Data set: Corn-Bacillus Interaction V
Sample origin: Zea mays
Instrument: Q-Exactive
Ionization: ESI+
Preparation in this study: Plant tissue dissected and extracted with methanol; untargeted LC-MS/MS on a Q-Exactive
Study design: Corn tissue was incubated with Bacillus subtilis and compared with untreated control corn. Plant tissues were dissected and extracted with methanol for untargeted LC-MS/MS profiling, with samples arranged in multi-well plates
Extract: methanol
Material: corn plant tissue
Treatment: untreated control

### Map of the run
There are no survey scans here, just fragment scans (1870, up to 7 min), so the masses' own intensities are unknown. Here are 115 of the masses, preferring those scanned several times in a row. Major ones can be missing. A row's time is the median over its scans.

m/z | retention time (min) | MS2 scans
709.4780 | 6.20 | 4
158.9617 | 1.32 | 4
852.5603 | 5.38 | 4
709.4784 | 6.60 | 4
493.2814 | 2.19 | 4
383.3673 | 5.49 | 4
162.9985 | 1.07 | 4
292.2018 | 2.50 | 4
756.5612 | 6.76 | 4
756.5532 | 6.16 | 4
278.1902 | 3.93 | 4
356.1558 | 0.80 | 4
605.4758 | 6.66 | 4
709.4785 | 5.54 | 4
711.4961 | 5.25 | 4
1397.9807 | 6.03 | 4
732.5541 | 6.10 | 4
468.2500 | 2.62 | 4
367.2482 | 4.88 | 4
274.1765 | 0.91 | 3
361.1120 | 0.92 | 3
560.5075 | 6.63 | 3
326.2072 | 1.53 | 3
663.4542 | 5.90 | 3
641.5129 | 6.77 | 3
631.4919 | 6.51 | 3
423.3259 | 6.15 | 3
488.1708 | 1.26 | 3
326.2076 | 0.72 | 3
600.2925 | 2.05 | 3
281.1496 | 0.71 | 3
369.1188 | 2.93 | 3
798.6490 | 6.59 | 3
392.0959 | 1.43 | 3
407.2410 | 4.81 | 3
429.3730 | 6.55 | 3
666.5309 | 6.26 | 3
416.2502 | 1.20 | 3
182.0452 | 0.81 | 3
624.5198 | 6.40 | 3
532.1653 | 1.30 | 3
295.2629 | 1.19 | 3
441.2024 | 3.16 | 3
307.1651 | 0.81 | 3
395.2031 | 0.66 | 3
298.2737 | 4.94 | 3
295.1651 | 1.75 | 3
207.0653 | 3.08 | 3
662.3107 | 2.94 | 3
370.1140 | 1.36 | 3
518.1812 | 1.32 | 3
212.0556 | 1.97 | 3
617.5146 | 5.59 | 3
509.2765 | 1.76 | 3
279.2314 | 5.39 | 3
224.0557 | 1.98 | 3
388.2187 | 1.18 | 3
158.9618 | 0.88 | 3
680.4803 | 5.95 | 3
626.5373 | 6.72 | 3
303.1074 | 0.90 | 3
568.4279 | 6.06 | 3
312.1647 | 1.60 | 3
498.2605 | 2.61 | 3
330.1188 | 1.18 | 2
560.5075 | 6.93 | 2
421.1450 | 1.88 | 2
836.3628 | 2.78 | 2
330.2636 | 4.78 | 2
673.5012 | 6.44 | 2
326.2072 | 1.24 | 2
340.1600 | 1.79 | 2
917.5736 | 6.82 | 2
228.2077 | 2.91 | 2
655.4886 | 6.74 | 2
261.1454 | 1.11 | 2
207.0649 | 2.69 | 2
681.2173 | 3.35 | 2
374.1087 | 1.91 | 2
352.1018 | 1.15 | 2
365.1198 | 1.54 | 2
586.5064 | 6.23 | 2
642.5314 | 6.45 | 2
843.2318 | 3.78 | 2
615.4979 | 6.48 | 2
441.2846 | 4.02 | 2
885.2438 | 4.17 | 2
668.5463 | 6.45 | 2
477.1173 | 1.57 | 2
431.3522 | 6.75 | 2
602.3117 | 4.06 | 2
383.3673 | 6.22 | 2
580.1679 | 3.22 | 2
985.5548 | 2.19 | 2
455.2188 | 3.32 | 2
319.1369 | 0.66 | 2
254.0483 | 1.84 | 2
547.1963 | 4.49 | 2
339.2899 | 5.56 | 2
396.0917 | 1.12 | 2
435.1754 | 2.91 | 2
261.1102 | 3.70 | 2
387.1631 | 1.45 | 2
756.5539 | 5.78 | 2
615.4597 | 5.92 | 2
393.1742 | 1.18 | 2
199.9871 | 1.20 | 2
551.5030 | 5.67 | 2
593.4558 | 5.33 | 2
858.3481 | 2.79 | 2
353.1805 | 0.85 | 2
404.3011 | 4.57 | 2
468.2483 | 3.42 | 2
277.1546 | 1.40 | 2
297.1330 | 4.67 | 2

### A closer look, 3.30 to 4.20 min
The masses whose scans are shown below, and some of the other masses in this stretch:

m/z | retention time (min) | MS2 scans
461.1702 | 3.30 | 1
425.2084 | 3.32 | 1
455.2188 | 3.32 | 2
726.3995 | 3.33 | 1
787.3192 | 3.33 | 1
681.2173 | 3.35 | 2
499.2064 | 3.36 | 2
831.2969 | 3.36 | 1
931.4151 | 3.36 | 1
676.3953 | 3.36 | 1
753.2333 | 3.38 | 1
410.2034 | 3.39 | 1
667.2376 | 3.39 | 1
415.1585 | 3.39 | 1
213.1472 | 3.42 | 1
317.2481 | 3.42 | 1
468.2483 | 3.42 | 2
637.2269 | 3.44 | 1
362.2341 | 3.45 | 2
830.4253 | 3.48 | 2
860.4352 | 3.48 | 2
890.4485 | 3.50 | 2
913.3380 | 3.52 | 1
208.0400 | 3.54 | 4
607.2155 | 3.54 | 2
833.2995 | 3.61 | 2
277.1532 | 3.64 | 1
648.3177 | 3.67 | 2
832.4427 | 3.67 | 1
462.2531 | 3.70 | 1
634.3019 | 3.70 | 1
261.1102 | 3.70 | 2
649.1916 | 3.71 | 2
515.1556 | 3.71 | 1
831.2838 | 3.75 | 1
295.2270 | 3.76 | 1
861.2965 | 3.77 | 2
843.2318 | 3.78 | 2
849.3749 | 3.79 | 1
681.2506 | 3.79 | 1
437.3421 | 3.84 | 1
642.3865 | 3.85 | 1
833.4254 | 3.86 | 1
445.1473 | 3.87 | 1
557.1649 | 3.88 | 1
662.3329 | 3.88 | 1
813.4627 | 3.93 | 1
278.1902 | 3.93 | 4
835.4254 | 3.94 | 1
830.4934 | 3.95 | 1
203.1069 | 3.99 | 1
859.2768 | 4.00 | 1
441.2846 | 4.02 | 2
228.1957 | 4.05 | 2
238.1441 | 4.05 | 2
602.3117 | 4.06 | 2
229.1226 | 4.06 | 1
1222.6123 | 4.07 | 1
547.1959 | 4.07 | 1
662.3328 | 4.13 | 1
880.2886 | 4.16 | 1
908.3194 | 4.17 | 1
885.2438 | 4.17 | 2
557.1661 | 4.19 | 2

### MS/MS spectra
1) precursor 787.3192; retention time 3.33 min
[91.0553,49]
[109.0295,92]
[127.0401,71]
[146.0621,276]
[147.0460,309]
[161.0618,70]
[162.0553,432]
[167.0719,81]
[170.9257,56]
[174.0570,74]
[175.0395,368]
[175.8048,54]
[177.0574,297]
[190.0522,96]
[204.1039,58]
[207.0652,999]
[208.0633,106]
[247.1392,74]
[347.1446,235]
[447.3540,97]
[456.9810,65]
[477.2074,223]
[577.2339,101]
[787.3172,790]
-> By mass alone: 127.0401 C6H7O3+, 109.0295 C6H5O2+.

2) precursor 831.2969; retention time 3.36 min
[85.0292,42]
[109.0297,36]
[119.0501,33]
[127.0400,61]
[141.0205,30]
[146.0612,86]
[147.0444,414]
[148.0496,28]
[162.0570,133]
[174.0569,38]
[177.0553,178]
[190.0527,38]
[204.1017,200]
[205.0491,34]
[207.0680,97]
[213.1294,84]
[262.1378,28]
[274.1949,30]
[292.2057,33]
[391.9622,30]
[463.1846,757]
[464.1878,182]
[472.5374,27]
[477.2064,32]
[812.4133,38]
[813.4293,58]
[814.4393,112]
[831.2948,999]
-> Best ion formula, uncertain: C41H48N2NaO15+. Another ion of the same compound would help confirm this.
Peak formulas, by exact mass:
  85.0292: C4H5O2+
  119.0501: C8H7O+
  127.0400: C6H7O3+
  146.0612: C9H8NO+
  147.0444: C9H7O2+
  177.0553: C10H9O3+
  204.1017: C12H14NO2+
  205.0491: C11H9O4+
  207.0680: C14H9NO+•
  831.2948: C41H48N2NaO15+ precursor

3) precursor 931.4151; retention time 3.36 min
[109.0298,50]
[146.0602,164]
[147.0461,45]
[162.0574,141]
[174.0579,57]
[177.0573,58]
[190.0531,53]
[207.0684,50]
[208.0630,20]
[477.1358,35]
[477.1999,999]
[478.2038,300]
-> Ion C50H60N4NaO12+, likely [2M+Na]+ of C25H30N2O6; structure open. Likely class: Cinnamic acids and derivatives. Another ion of the same compound would help confirm this.
Peak formulas, by exact mass:
  146.0602: C9H8NO+

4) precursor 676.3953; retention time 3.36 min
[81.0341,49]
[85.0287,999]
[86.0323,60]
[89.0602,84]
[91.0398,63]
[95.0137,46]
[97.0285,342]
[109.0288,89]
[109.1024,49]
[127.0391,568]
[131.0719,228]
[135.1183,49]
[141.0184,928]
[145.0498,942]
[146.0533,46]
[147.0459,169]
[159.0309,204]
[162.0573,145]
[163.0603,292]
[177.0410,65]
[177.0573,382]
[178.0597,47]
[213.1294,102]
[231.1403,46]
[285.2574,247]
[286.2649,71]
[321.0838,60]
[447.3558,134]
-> By mass alone: 109.0288 C6H5O2+, 91.0398 C3H7O3+, 89.0602 C4H9O2+, 85.0287 C4H5O2+.

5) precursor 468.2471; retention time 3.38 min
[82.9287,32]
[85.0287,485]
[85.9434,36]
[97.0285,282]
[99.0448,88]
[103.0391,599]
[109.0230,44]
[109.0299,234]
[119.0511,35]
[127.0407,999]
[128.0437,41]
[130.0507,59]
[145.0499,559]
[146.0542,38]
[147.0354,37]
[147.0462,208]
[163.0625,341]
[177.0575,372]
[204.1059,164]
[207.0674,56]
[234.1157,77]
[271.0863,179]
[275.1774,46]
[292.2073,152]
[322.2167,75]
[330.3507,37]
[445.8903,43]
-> Best ion formula, uncertain: C26H34N3O5+. This scan alone may not settle the call.
Peak formulas, by exact mass:
  85.0287: C4H5O2+
  97.0285: C5H5O2+
  99.0448: C5H7O2+
  103.0391: C4H7O3+
  130.0507: C5H8NO3+
  145.0499: C6H9O4+
  163.0625: C9H9NO2+•
  177.0575: C13H7N+•
  275.1774: C16H23N2O2+
  292.2073: C21H26N+
  322.2167: C22H28NO+

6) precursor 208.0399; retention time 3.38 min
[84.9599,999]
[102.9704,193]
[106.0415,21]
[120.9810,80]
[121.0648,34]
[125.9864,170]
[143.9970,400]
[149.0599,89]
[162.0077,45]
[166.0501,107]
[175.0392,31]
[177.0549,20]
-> Reads as calcium adduct ion (CaC7H10N3O2+).

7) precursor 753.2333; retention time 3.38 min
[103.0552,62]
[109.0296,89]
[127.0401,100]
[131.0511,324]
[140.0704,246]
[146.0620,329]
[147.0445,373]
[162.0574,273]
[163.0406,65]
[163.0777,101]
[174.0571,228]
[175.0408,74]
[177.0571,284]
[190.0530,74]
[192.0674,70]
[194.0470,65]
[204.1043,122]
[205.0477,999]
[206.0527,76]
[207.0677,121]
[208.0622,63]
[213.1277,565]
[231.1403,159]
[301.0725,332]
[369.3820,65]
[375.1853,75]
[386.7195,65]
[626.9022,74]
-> By mass alone: 127.0401 C6H7O3+, 103.0552 C8H7+.

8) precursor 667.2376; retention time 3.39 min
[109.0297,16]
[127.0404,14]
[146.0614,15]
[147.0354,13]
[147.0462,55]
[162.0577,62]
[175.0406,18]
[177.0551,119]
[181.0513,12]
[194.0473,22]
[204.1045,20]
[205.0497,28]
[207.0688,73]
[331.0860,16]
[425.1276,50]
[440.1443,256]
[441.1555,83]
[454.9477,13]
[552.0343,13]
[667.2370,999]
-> Tentatively COc1cc(C(O)C(CO)Oc2c(OC)cc(C3OCC4C(c5cc(OC)c(O)c(OC)c5)OCC34)cc2OC)cc(OC)c1O or a related isomer (C33H40O13, [M+Na]+). Likely class: Furanoid lignans.
Possible structures for C33H40O13 [M+Na]+ (probability):
  COc1cc(C(O)C(CO)Oc2c(OC)cc(C3OCC4C(c5cc(OC)c(O)c(OC)c5)OCC34)cc2OC)cc(OC)c1O: 11%
  COc1cc(C2OCC3C(c4cc(OC)c(OC(CO)C(O)c5ccc(OC)c(O)c5OC)c(OC)c4)OCC23)cc(OC)c1O: 3%
  other: 86%
Peak formulas, by exact mass:
  177.0551: C10H9O3+
  205.0497: C11H9O4+
  331.0860: C10H19O12+
  667.2370: C33H40NaO13+ precursor

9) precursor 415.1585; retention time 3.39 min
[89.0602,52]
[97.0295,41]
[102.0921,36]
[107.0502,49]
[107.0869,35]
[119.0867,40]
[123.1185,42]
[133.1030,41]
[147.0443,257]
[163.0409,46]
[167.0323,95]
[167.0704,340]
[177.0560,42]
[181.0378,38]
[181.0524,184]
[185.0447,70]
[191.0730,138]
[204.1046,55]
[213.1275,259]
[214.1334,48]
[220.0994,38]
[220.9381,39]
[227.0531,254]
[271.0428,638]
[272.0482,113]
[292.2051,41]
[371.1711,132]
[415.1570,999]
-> Ion C17H28NaO10+, likely [M+Na]+ of C17H28O10; structure open. This scan alone may not settle the call.
Possible structures for C17H28O10 [M+Na]+ (probability):
  CCCCCCCC(=O)OC1OC(COC(=O)CC(=O)O)C(O)C(O)C1O (in silico): 15%
  other: 85%
Peak formulas, by exact mass:
  89.0602: C4H9O2+
  97.0295: C5H5O2+
  107.0502: C7H7O+
  147.0443: C9H7O2+
  167.0323: C6H8NaO4+
  167.0704: C9H11O3+
  185.0447: C8H9O5+
  213.1275: C15H17O+
  227.0531: C8H12NaO6+
  271.0428: C9H12NaO8+
  415.1570: C17H28NaO10+ precursor

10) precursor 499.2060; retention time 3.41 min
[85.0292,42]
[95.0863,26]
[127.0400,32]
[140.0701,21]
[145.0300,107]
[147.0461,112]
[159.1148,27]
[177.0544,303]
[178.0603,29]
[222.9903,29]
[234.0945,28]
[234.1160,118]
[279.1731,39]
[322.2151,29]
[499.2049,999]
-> Best ion formula, uncertain: C20H35O14+. This scan alone may not settle the call.
Possible structures for C20H34O14 [M+H]+ (probability):
  CC1OC(CO)C2C(OC2C2OC(CO)C(O)C(O)C2O)C1OC1OC(CO)C(O)C(O)C1O: 15%
  C=CCOC1OC(CO)C(OC2OC(C)C(O)C(O)C2OC2OCC(O)C(O)C2O)C(O)C1O: 5%
  OCC1OC(OCC2OCC=CCOC2COC2OC(CO)C(O)C(O)C2O)C(O)C(O)C1O: 5%
  other: 75%
Peak formulas, by exact mass:
  85.0292: C4H5O2+
  95.0863: C7H11+
  127.0400: C6H7O3+
  177.0544: C10H9O3+
  499.2049: C20H35O14+ precursor

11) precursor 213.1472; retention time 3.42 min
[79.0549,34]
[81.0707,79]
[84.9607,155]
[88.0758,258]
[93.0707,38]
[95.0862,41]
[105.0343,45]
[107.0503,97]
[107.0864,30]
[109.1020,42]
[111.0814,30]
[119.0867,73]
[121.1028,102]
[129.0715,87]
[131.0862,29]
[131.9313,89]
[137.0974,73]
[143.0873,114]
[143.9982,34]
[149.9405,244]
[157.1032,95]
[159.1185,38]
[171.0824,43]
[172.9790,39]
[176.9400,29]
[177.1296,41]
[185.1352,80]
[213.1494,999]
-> Best ion formula, uncertain: C12H21O3+. This scan alone may not settle the call.

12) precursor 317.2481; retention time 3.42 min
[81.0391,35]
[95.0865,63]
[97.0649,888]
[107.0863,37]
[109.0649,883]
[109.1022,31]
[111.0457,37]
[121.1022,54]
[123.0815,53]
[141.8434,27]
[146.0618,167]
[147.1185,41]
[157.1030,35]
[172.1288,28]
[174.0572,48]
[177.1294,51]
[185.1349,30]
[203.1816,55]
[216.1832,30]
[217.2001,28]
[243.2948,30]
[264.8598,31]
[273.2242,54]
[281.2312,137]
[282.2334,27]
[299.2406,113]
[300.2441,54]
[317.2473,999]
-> [M+H]+ of C21H32O2; best candidate, uncertain: 20-hydroxypregn-4-en-3-one, CC(O)C1CCC2C3CCC4=CC(=O)CCC4(C)C3CCC12C.
Possible structures for C21H32O2 [M+H]+ (probability):
  20-hydroxypregn-4-en-3-one, CC(O)C1CCC2C3CCC4=CC(=O)CCC4(C)C3CCC12C: 54%
  Calusterone, CC1CC2=CC(=O)CCC2(C)C2CCC3(C)C(CCC3(C)O)C12: 7%
  CC1CC2=CC(=O)CCC2(C)C2CCC3(C)C(O)CCC3C12C: 4%
  other: 35%
Peak formulas, by exact mass:
  95.0865: C7H11+
  97.0649: C6H9O+
  107.0863: C8H11+
  109.0649: C7H9O+
  121.1022: C9H13+
  123.0815: C8H11O+
  317.2473: C21H33O2+ precursor

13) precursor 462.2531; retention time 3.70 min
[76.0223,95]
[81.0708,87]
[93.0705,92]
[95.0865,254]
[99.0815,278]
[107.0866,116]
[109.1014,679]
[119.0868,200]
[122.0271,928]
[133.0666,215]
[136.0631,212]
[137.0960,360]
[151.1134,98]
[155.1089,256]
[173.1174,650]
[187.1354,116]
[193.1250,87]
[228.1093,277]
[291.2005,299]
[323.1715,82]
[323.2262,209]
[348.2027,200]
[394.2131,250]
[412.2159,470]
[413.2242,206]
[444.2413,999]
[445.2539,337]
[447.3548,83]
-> Mass differences fit H2O to 444.2413. By mass alone: 109.1014 C8H13+, 107.0866 C8H11+, 99.0815 C6H11O+, 95.0865 C7H11+, 93.0705 C7H9+, 81.0708 C6H9+.

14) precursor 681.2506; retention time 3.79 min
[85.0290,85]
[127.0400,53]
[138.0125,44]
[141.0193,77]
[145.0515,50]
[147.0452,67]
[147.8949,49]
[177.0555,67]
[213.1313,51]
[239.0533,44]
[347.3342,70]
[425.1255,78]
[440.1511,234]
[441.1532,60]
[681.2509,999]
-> Tentatively COc1cc(C(OC)C(CO)Oc2c(OC)cc(C3OCC4C(c5cc(OC)c(O)c(OC)c5)OCC34)cc2OC)cc(OC)c1O or a related isomer (C34H42O13, [M+Na]+). This scan alone may not settle the call.
Possible structures for C34H42O13 [M+Na]+ (probability):
  COc1cc(C(OC)C(CO)Oc2c(OC)cc(C3OCC4C(c5cc(OC)c(O)c(OC)c5)OCC34)cc2OC)cc(OC)c1O: 27%
  other: 73%
Peak formulas, by exact mass:
  85.0290: C4H5O2+
  127.0400: C6H7O3+
  141.0193: C6H5O4+
  147.0452: C9H7O2+
  177.0555: C10H9O3+
  239.0533: C9H12NaO6+
  681.2509: C34H42NaO13+ precursor

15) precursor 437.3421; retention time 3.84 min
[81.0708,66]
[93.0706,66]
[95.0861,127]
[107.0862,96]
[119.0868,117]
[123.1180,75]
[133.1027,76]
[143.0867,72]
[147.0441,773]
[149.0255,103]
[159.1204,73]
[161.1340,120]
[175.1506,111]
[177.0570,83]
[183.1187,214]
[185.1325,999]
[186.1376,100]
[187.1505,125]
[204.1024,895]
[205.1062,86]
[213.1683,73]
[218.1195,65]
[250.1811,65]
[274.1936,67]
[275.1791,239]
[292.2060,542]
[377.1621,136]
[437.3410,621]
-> The ion is C30H45O2+. Another ion of the same compound would help confirm this.

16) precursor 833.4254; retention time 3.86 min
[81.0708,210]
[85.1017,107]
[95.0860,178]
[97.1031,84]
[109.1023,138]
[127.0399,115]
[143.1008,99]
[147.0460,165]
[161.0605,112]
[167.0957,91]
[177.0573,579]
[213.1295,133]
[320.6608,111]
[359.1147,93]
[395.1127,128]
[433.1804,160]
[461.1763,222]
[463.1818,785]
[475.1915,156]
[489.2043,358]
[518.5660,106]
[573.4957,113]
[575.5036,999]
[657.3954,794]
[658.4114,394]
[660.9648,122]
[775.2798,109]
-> Best ion formula, uncertain: C42H66NaO15+. Another ion of the same compound would help confirm this.

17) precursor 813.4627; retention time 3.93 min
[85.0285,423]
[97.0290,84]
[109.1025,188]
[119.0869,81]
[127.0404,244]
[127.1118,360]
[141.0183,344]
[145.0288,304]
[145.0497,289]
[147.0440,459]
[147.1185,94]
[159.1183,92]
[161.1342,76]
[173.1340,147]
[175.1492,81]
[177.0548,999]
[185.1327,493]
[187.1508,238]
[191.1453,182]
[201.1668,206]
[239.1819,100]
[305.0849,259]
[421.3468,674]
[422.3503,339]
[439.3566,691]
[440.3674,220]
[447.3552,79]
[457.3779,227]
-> Ion C42H69O15+, likely [M+H]+ of C42H68O15; structure open. Likely class: Steroids and steroid derivatives.
Peak formulas, by exact mass:
  85.0285: C4H5O2+
  97.0290: C5H5O2+
  127.1118: C8H15O+
  141.0183: C6H5O4+
  145.0288: C9H5O2+
  145.0497: C6H9O4+
  147.0440: C9H7O2+
  175.1492: C13H19+
  177.0548: C10H9O3+
  185.1327: C14H17+
  421.3468: C30H45O+
  439.3566: C30H47O2+
  440.3674: C30H48O2+•

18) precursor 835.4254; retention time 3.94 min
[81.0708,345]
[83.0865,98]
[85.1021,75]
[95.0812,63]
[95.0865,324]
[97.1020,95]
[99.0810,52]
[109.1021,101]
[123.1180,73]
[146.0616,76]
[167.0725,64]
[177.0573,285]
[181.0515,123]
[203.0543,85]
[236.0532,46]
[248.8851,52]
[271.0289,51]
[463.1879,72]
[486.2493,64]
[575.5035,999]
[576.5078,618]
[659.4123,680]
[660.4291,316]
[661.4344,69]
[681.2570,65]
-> By mass alone: 109.1021 C8H13+, 99.0810 C6H11O+, 97.1020 C7H13+, 95.0865 C7H11+, 85.1021 C6H13+, 83.0865 C6H11+, 81.0708 C6H9+.

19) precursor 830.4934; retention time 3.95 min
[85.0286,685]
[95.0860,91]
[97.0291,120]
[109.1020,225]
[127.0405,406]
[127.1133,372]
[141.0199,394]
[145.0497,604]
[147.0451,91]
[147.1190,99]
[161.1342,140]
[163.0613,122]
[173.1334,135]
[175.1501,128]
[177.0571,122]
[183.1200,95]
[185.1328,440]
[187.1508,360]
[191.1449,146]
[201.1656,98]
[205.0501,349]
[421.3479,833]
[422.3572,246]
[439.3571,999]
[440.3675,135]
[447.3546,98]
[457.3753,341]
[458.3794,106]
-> Appears at about the same time as scan 17, and the two masses fit one molecule, C42H68O15, as [M+H]+ there and [M+NH4]+ here. The ion is then C42H72NO15+.
Peak formulas, by exact mass:
  85.0286: C4H5O2+
  95.0860: C7H11+
  97.0291: C5H5O2+
  109.1020: C8H13+
  145.0497: C6H9O4+
  147.0451: C9H7O2+
  163.0613: C6H11O5+
  173.1334: C13H17+
  177.0571: C13H7N+•
  185.1328: C14H17+
  205.0501: C11H9O4+
  421.3479: C30H45O+
  422.3572: C30H46O+•
  439.3571: C30H47O2+
  440.3675: C30H48O2+•

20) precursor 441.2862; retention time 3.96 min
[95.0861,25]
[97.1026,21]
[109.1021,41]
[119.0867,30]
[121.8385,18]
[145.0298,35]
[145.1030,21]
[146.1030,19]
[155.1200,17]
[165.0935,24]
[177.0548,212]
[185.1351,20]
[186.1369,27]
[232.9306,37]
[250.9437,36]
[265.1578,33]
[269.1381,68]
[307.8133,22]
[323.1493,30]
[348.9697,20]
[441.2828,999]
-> By mass alone: 119.0867 C9H11+, 109.1021 C8H13+, 95.0861 C7H11+.

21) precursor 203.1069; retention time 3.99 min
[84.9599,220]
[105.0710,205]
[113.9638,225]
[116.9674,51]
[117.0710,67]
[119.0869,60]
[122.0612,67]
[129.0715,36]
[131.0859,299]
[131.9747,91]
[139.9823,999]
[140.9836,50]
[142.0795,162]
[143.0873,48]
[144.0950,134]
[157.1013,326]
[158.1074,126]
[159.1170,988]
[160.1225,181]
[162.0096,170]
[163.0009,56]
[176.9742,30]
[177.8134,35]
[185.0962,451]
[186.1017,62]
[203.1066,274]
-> The ion is C13H15O2+.

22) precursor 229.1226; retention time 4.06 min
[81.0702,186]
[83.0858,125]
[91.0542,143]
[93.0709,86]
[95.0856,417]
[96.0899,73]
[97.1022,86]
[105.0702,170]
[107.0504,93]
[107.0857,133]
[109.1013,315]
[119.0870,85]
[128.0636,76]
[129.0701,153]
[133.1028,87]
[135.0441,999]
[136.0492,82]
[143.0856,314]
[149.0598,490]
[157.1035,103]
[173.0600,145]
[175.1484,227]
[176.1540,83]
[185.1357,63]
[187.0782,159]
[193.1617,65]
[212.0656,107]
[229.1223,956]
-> The ion is C15H17O2+.
Peak formulas, by exact mass:
  81.0702: C6H9+
  83.0858: C6H11+
  91.0542: C7H7+
  93.0709: C7H9+
  95.0856: C7H11+
  97.1022: C7H13+
  105.0702: C8H9+
  107.0857: C8H11+
  109.1013: C8H13+
  129.0701: C10H9+
  135.0441: C8H7O2+ (C7H10 lost)
  143.0856: C11H11+ (C4H6O2 lost)
  149.0598: C9H9O2+ (C6H8 lost)
  173.0600: C11H9O2+ (C4H8 lost)
  229.1223: C15H17O2+ precursor

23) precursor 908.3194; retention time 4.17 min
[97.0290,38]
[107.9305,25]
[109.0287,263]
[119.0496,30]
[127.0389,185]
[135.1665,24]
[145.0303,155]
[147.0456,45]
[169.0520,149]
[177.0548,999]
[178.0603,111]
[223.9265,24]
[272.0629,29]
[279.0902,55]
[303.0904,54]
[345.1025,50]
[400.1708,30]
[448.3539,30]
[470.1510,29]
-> Ion C42H54NO21+, likely [M+NH4]+ of C42H50O21; structure open. Likely class: Carboxylic acids and derivatives.
Peak formulas, by exact mass:
  109.0287: C6H5O2+
  127.0389: C6H7O3+
  169.0520: C11H7NO+•
  177.0548: C10H9O3+
  345.1025: C11H21O12+

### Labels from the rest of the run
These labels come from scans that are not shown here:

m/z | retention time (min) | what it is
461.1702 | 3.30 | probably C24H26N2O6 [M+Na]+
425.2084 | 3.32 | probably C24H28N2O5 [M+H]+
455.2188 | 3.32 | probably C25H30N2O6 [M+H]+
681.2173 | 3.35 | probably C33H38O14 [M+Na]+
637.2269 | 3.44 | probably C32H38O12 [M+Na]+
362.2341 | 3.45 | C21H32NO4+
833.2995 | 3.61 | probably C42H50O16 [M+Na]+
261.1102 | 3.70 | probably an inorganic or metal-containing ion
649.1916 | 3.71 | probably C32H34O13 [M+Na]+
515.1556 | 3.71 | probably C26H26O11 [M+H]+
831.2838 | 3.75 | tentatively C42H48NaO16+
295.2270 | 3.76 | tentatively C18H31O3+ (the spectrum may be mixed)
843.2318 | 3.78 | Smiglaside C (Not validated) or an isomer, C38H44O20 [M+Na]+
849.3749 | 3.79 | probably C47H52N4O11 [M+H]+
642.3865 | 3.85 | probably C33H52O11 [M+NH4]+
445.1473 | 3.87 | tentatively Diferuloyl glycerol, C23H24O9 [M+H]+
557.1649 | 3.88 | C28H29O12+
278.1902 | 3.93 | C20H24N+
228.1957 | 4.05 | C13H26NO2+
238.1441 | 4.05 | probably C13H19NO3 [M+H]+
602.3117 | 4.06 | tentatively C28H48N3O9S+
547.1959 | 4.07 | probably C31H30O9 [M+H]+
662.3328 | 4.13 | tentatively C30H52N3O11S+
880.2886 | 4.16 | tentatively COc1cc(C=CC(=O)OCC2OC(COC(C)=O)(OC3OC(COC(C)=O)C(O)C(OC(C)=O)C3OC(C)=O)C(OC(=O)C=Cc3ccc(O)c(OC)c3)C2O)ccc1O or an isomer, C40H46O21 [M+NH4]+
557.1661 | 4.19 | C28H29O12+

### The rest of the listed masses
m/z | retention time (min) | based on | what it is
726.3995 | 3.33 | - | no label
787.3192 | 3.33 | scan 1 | no label
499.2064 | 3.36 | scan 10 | tentatively C20H35O14+
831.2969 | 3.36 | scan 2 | tentatively C41H48N2NaO15+
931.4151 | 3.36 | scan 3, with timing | probably [2M+Na]+ of the molecule that gives 455.2188 (C25H30N2O6)
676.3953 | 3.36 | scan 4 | no label
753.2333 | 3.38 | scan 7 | no label
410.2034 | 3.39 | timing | probably [M+NH4]+ of the molecule that gives 415.1585 (C17H28O10)
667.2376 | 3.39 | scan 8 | tentatively COc1cc(C(O)C(CO)Oc2c(OC)cc(C3OCC4C(c5cc(OC)c(O)c(OC)c5)OCC34)cc2OC)cc(OC)c1O or an isomer, C33H40O13 [M+Na]+
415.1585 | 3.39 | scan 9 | probably C17H28O10 [M+Na]+
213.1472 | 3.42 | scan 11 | tentatively C12H21O3+
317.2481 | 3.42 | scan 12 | tentatively 20-hydroxypregn-4-en-3-one, C21H32O2 [M+H]+
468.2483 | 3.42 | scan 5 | tentatively C26H34N3O5+
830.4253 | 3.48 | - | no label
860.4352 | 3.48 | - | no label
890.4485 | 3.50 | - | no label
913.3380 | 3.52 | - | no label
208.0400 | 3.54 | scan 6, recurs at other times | probably a calcium adduct ion (perhaps background, or a peak's tail)
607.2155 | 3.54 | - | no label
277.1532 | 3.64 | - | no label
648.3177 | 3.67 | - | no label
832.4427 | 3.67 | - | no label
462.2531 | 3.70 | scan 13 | no label
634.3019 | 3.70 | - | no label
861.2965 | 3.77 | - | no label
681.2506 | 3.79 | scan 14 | tentatively COc1cc(C(OC)C(CO)Oc2c(OC)cc(C3OCC4C(c5cc(OC)c(O)c(OC)c5)OCC34)cc2OC)cc(OC)c1O or an isomer, C34H42O13 [M+Na]+
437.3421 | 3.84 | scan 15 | probably C30H45O2+
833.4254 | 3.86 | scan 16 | tentatively C42H66NaO15+
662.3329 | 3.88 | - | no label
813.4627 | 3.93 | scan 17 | probably C42H68O15 [M+H]+
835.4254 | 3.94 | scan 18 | no label
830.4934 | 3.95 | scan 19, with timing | probably [M+NH4]+ of the molecule that gives 813.4627 (C42H68O15)
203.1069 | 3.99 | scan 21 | probably C13H15O2+
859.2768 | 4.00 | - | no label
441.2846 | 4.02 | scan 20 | no label
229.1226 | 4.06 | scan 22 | C15H17O2+
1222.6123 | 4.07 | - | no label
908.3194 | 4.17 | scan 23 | probably C42H50O21 [M+NH4]+
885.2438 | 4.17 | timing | probably [M+Na]+ of the molecule that gives 880.2886 (C40H46O21)

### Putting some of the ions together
- At 3.32 min, 2 masses probably come from one molecule, C25H30N2O6: 455.2188 [M+H]+ and 931.4151 [2M+Na]+.
- At 3.39 min, 2 masses probably come from one molecule, C17H28O10: 415.1585 [M+Na]+ and 410.2034 [M+NH4]+.
- At 3.93 min, 2 masses probably come from one molecule, C42H68O15: 813.4627 [M+H]+ and 830.4934 [M+NH4]+.
- At 4.16 min, 2 masses probably come from one molecule, tentatively COc1cc(C=CC(=O)OCC2OC(COC(C)=O)(OC3OC(COC(C)=O)C(O)C(OC(C)=O)C3OC(C)=O)C(OC(=O)C=Cc3ccc(O)c(OC)c3)C2O)ccc1O or an isomer (C40H46O21): 880.2886 [M+NH4]+ and 885.2438 [M+Na]+.